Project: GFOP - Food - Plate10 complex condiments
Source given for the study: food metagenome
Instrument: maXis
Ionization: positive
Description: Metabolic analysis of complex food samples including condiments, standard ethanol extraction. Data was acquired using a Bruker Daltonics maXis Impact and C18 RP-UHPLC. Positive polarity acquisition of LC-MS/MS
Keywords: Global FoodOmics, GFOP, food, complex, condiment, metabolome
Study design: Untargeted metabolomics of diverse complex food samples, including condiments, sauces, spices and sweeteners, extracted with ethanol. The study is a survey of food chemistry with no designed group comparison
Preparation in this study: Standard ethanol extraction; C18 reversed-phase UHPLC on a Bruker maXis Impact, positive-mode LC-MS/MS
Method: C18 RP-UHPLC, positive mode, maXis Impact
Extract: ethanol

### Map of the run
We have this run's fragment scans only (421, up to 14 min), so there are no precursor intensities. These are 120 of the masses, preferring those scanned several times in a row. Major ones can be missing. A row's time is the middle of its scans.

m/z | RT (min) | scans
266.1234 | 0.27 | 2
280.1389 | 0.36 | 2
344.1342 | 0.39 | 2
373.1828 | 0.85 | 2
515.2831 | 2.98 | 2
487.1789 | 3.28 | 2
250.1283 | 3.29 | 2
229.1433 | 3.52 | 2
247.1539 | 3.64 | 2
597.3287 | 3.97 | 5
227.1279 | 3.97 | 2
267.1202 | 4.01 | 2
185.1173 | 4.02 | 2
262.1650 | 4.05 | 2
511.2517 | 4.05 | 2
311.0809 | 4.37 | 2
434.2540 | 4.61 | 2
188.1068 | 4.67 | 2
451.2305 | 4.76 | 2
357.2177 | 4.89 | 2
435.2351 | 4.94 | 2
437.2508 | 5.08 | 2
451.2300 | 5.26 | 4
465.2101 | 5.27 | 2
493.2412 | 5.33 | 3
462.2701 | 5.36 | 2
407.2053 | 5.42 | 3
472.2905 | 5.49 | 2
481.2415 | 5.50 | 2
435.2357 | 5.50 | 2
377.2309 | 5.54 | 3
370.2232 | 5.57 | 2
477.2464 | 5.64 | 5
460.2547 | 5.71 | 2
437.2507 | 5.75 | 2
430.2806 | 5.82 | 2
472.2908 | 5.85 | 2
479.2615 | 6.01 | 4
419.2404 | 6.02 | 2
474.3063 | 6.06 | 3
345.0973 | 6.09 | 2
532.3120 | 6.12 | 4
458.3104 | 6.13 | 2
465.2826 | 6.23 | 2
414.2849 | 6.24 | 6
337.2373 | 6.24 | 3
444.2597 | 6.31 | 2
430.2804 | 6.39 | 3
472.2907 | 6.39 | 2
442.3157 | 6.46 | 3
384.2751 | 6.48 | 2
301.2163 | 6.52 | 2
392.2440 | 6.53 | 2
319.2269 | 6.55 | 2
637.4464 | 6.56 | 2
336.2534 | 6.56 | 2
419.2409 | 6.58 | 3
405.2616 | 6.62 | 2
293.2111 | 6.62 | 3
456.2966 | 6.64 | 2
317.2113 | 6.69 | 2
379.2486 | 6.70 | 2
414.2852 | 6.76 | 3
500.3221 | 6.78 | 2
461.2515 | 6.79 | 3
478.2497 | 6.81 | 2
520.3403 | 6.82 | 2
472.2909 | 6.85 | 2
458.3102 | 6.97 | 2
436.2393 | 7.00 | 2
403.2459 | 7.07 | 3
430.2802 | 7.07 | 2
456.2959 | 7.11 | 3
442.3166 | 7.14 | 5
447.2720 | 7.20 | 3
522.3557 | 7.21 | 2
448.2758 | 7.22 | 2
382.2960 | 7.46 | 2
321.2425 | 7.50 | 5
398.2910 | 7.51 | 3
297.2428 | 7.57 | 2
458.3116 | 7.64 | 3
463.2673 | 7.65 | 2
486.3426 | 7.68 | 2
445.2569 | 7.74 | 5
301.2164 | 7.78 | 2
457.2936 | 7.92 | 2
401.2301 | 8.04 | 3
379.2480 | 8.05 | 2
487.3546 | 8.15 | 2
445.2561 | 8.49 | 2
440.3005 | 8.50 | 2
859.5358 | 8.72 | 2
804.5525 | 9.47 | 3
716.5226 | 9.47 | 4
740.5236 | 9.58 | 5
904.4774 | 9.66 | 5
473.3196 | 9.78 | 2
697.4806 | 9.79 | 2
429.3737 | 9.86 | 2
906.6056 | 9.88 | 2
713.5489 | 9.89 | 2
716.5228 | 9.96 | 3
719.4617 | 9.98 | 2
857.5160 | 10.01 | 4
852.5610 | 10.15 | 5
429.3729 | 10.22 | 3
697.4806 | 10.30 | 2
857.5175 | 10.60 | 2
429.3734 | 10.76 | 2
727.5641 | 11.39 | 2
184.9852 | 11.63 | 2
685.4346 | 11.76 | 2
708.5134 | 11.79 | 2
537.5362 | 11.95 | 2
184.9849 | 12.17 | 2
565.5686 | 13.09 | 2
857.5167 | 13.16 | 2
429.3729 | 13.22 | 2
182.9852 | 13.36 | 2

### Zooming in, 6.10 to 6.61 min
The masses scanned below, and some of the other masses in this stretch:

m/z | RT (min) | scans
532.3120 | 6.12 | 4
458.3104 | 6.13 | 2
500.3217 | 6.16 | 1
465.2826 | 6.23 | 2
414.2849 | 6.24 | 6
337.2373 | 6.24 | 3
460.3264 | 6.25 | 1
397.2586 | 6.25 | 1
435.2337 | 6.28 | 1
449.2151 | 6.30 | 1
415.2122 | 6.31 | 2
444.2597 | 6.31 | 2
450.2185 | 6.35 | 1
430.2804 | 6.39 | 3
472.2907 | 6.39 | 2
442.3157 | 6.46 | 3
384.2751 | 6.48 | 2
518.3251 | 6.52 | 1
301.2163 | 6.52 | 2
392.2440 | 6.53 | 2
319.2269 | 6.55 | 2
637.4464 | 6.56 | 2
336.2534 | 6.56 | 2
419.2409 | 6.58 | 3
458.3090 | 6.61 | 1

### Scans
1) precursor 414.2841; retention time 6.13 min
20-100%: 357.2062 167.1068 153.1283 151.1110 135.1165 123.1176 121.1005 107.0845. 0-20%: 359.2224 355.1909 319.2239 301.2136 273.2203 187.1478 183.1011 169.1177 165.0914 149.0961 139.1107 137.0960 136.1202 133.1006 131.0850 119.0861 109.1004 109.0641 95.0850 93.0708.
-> Likely formula C22H36O6 ([M+NH4]+, ion C22H40NO6+). Estimated probability 0.92.

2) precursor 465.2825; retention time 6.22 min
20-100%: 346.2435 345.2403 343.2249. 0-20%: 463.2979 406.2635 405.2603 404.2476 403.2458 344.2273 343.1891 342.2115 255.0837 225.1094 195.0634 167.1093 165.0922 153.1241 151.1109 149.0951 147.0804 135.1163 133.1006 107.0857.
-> Peaks explained: 405.2603 C22H38NaO5+, 255.0837 C10H16NaO6+, 149.0951 C10H13O+. Likely formula C24H42O7 ([M+Na]+, ion C24H42NaO7+). Estimated probability 0.86.

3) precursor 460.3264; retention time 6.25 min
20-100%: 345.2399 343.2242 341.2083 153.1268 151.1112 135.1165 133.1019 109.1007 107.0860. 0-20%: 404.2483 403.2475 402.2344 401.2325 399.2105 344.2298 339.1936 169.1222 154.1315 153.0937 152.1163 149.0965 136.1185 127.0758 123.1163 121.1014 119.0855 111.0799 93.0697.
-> Appears at about the same time as scan 2, and the two masses fit one molecule, C24H42O7, as [M+Na]+ there and [M+NH4]+ here. The ion is then C24H46NO7+.

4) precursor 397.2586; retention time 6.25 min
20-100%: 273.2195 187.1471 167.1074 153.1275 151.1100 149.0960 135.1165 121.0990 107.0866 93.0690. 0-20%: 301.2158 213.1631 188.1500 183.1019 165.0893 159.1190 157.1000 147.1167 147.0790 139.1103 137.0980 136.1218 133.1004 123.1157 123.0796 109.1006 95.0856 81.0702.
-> Comes out with scan 1, and together they fit one molecule, C22H36O6, as [M+NH4]+ there and [M+H]+ here. That would make the ion C22H37O6+.

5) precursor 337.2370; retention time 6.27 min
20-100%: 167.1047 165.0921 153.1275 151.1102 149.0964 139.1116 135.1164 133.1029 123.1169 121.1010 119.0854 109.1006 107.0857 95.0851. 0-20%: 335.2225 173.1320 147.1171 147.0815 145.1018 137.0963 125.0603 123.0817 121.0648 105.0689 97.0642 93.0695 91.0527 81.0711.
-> Fragments: 149.0964 C10H13O+, 139.1116 C9H15O+, 119.0854 C9H11+, 109.1006 C8H13+, 107.0857 C8H11+, 95.0851 C7H11+. Composition C20H33O4+; not identified further. Estimated probability 1.00.

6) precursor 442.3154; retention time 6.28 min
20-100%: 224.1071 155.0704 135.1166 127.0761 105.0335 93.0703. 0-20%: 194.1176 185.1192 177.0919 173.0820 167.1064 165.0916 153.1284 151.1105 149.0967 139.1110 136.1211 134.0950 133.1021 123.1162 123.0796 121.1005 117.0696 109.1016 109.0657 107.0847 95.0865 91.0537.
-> Assigned product ions: 155.0704 C8H11O3+, 127.0761 C7H11O2+, 105.0335 C7H5O+. Best ion formula, uncertain: C24H44NO6+. Estimated probability 0.60.

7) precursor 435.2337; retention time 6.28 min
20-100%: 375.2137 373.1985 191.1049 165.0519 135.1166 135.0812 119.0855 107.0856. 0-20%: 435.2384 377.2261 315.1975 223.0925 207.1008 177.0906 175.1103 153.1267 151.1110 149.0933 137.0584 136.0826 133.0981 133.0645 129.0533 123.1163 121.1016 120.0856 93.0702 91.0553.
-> Best ion formula, uncertain: C22H36NaO7+. Another ion of the same compound would help confirm this. Estimated probability 0.70.

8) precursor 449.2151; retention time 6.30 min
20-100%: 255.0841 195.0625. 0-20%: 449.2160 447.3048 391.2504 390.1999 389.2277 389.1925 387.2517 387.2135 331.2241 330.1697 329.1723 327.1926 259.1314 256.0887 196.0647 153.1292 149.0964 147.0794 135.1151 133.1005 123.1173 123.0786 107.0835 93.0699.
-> Assigned product ions: 389.1925 C20H30NaO6+, 387.2135 C21H32NaO5+, 329.1723 C18H26NaO4+, 255.0841 C10H16NaO6+, 195.0625 C8H12NaO4+, 93.0699 C7H9+. Best ion formula, uncertain: C22H34NaO8+. Estimated probability 0.51.

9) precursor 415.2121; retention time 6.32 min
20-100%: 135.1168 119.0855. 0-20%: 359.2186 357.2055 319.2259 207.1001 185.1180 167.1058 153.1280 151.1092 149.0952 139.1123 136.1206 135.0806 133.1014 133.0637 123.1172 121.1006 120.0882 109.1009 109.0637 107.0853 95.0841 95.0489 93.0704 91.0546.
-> Fragment formulas: 135.0806 C9H11O+, 119.0855 C9H11+, 107.0853 C8H11+. Best ion formula, uncertain: C24H31O6+. Estimated probability 0.73.

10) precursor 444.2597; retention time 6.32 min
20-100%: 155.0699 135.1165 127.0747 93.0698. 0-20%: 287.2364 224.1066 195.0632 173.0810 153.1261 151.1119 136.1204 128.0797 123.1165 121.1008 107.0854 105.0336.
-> Fragments: 155.0699 C8H11O3+, 127.0747 C7H11O2+. Likely formula C22H34O8 ([M+NH4]+, ion C22H38NO8+). Estimated probability 0.77.

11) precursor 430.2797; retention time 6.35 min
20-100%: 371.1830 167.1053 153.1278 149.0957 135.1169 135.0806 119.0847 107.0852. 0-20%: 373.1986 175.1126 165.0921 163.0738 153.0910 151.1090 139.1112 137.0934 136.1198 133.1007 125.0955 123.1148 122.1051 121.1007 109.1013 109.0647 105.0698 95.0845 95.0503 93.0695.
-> Peaks explained: 149.0957 C10H13O+, 135.0806 C9H11O+, 119.0847 C9H11+, 107.0852 C8H11+. Likely formula C22H36O7 ([M+NH4]+, ion C22H40NO7+). Estimated probability 0.95.

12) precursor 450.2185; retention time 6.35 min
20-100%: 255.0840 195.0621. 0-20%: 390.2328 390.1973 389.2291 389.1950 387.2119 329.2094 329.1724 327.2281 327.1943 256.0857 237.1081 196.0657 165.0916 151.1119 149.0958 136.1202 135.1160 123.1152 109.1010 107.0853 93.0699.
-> Fragments with one fitting formula: 165.0916 C10H13O2+, 107.0853 C8H11+.

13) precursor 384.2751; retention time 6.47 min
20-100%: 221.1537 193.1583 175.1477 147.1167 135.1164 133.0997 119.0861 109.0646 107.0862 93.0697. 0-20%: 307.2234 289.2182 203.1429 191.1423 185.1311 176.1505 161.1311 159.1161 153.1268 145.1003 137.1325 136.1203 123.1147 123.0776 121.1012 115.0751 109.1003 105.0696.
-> Peaks explained: 221.1537 C14H21O2+, 193.1583 C13H21O+, 175.1477 C13H19+, 107.0862 C8H11+. Likely formula C21H34O5 ([M+NH4]+, ion C21H38NO5+). Estimated probability 0.97.

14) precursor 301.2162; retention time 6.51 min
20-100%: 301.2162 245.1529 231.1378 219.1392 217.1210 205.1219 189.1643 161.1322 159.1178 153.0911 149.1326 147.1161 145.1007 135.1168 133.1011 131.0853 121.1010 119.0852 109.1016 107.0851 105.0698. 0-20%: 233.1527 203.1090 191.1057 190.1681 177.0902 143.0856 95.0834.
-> Fragment formulas: 231.1378 C15H19O2+, 205.1219 C13H17O2+, 189.1643 C14H21+, 147.1161 C11H15+, 119.0852 C9H11+, 107.0851 C8H11+. Composition C20H29O2+; not identified further. Estimated probability 1.00.

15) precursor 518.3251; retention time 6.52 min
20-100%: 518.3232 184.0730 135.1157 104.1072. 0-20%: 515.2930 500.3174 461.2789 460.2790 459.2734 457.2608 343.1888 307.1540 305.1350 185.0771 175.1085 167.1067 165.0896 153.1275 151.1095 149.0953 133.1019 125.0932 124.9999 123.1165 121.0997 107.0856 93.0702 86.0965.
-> Assigned product ions: 184.0730 C5H15NO4P+, 104.1072 C5H14NO+. lysophosphatidylcholine; LPC 18:3; C26H48NO7P; [M+H]+.

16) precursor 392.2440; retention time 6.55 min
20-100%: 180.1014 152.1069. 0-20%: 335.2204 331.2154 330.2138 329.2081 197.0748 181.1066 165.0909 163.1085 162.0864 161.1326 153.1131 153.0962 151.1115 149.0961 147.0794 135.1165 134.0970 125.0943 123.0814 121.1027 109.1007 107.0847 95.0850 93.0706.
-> Fragments with one fitting formula: 109.1007 C8H13+, 107.0847 C8H11+.

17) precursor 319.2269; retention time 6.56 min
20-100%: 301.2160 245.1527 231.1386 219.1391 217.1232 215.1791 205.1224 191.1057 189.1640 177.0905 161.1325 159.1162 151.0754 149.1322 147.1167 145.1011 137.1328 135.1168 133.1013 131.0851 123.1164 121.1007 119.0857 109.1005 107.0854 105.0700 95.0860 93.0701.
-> Peaks explained: 189.1640 C14H21+, 119.0857 C9H11+. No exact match. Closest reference: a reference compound, CC(C=O)=CCCC(C)C1CCC(C)C12CC=C(C)C(O)C2 ([M+H-H2O]+ 287.2369), shifted by +31.9898 (+O2). That gives C20H31O3+. The formula is firmer than the structure.

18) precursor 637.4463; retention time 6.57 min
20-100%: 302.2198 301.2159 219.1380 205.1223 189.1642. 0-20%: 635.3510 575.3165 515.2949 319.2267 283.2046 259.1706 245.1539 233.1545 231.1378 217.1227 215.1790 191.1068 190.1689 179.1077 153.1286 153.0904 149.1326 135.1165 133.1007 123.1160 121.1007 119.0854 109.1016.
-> Assigned ions: 301.2159 C20H29O2+, 245.1539 C16H21O2+, 231.1378 C15H19O2+, 219.1380 C14H19O2+, 205.1223 C13H17O2+, 189.1642 C14H21+. Composition C40H61O6+; not identified further. Estimated probability 0.99.

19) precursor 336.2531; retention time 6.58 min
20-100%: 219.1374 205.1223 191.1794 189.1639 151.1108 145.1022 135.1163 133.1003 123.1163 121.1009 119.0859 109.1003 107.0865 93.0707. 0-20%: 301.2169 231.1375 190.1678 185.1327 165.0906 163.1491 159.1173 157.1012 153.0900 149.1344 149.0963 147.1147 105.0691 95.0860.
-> Assigned ions: 189.1639 C14H21+, 119.0859 C9H11+. Likely formula C20H30O3 ([M+NH4]+, ion C20H34NO3+). Estimated probability 0.95.

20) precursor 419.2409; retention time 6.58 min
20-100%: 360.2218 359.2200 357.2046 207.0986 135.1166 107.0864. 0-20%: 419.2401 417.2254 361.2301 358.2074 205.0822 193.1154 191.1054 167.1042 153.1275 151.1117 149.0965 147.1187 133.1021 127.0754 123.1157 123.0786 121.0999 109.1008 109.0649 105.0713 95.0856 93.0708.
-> Fragment formulas: 207.0986 C10H16NaO3+, 205.0822 C10H14NaO3+, 191.1054 C12H15O2+, 109.1008 C8H13+, 107.0864 C8H11+, 93.0708 C7H9+. Likely formula C22H36O6 ([M+Na]+, ion C22H36NaO6+). Estimated probability 0.95. Likely class: Prenol lipids.

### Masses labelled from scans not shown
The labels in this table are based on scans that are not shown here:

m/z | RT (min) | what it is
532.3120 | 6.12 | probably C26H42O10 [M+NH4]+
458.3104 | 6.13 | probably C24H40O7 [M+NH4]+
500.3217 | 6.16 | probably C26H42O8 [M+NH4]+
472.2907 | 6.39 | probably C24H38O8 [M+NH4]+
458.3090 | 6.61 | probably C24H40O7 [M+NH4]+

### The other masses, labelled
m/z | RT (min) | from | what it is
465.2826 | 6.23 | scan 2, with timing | probably [M+Na]+ of the molecule that gives 460.3264 (C24H42O7)
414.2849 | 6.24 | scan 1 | probably C22H36O6 [M+NH4]+
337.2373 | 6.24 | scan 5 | C20H33O4+
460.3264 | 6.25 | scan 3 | probably C24H42O7 [M+NH4]+
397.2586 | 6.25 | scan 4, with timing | probably [M+H]+ of the molecule that gives 414.2849 (C22H36O6)
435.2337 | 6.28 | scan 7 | tentatively C22H36NaO7+
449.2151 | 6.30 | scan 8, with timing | probably [M+Na]+ of the molecule that gives 444.2597 (C22H34O8)
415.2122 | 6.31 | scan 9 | tentatively C24H31O6+
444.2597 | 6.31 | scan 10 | probably C22H34O8 [M+NH4]+
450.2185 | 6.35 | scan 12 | unassigned
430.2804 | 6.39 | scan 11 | probably C22H36O7 [M+NH4]+
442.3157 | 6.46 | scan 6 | tentatively C24H44NO6+
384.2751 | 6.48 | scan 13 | probably C21H34O5 [M+NH4]+
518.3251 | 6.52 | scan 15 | LPC 18:3, C26H48NO7P [M+H]+
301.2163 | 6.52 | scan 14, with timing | probably [M+H-H2O]+ of the molecule that gives 336.2534 (C20H30O3)
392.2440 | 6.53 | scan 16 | unassigned
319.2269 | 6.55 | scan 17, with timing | probably [M+H]+ of the molecule that gives 336.2534 (C20H30O3)
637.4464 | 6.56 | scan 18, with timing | probably [2M+H]+ of the molecule that gives 336.2534 (C20H30O3)
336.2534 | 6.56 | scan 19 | probably C20H30O3 [M+NH4]+
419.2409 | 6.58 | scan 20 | probably C22H36O6 [M+Na]+

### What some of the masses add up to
- At 6.24 min, 2 masses probably come from one molecule, C22H36O6: 414.2849 [M+NH4]+ and 397.2586 [M+H]+.
- At 6.25 min, 2 masses probably come from one molecule, C24H42O7: 460.3264 [M+NH4]+ and 465.2826 [M+Na]+.
- At 6.31 min, 2 masses probably come from one molecule, C22H34O8: 444.2597 [M+NH4]+ and 449.2151 [M+Na]+.
- At 6.56 min, 4 masses probably come from one molecule, C20H30O3: 336.2534 [M+NH4]+, 319.2269 [M+H]+, 301.2163 [M+H-H2O]+ and 637.4464 [2M+H]+.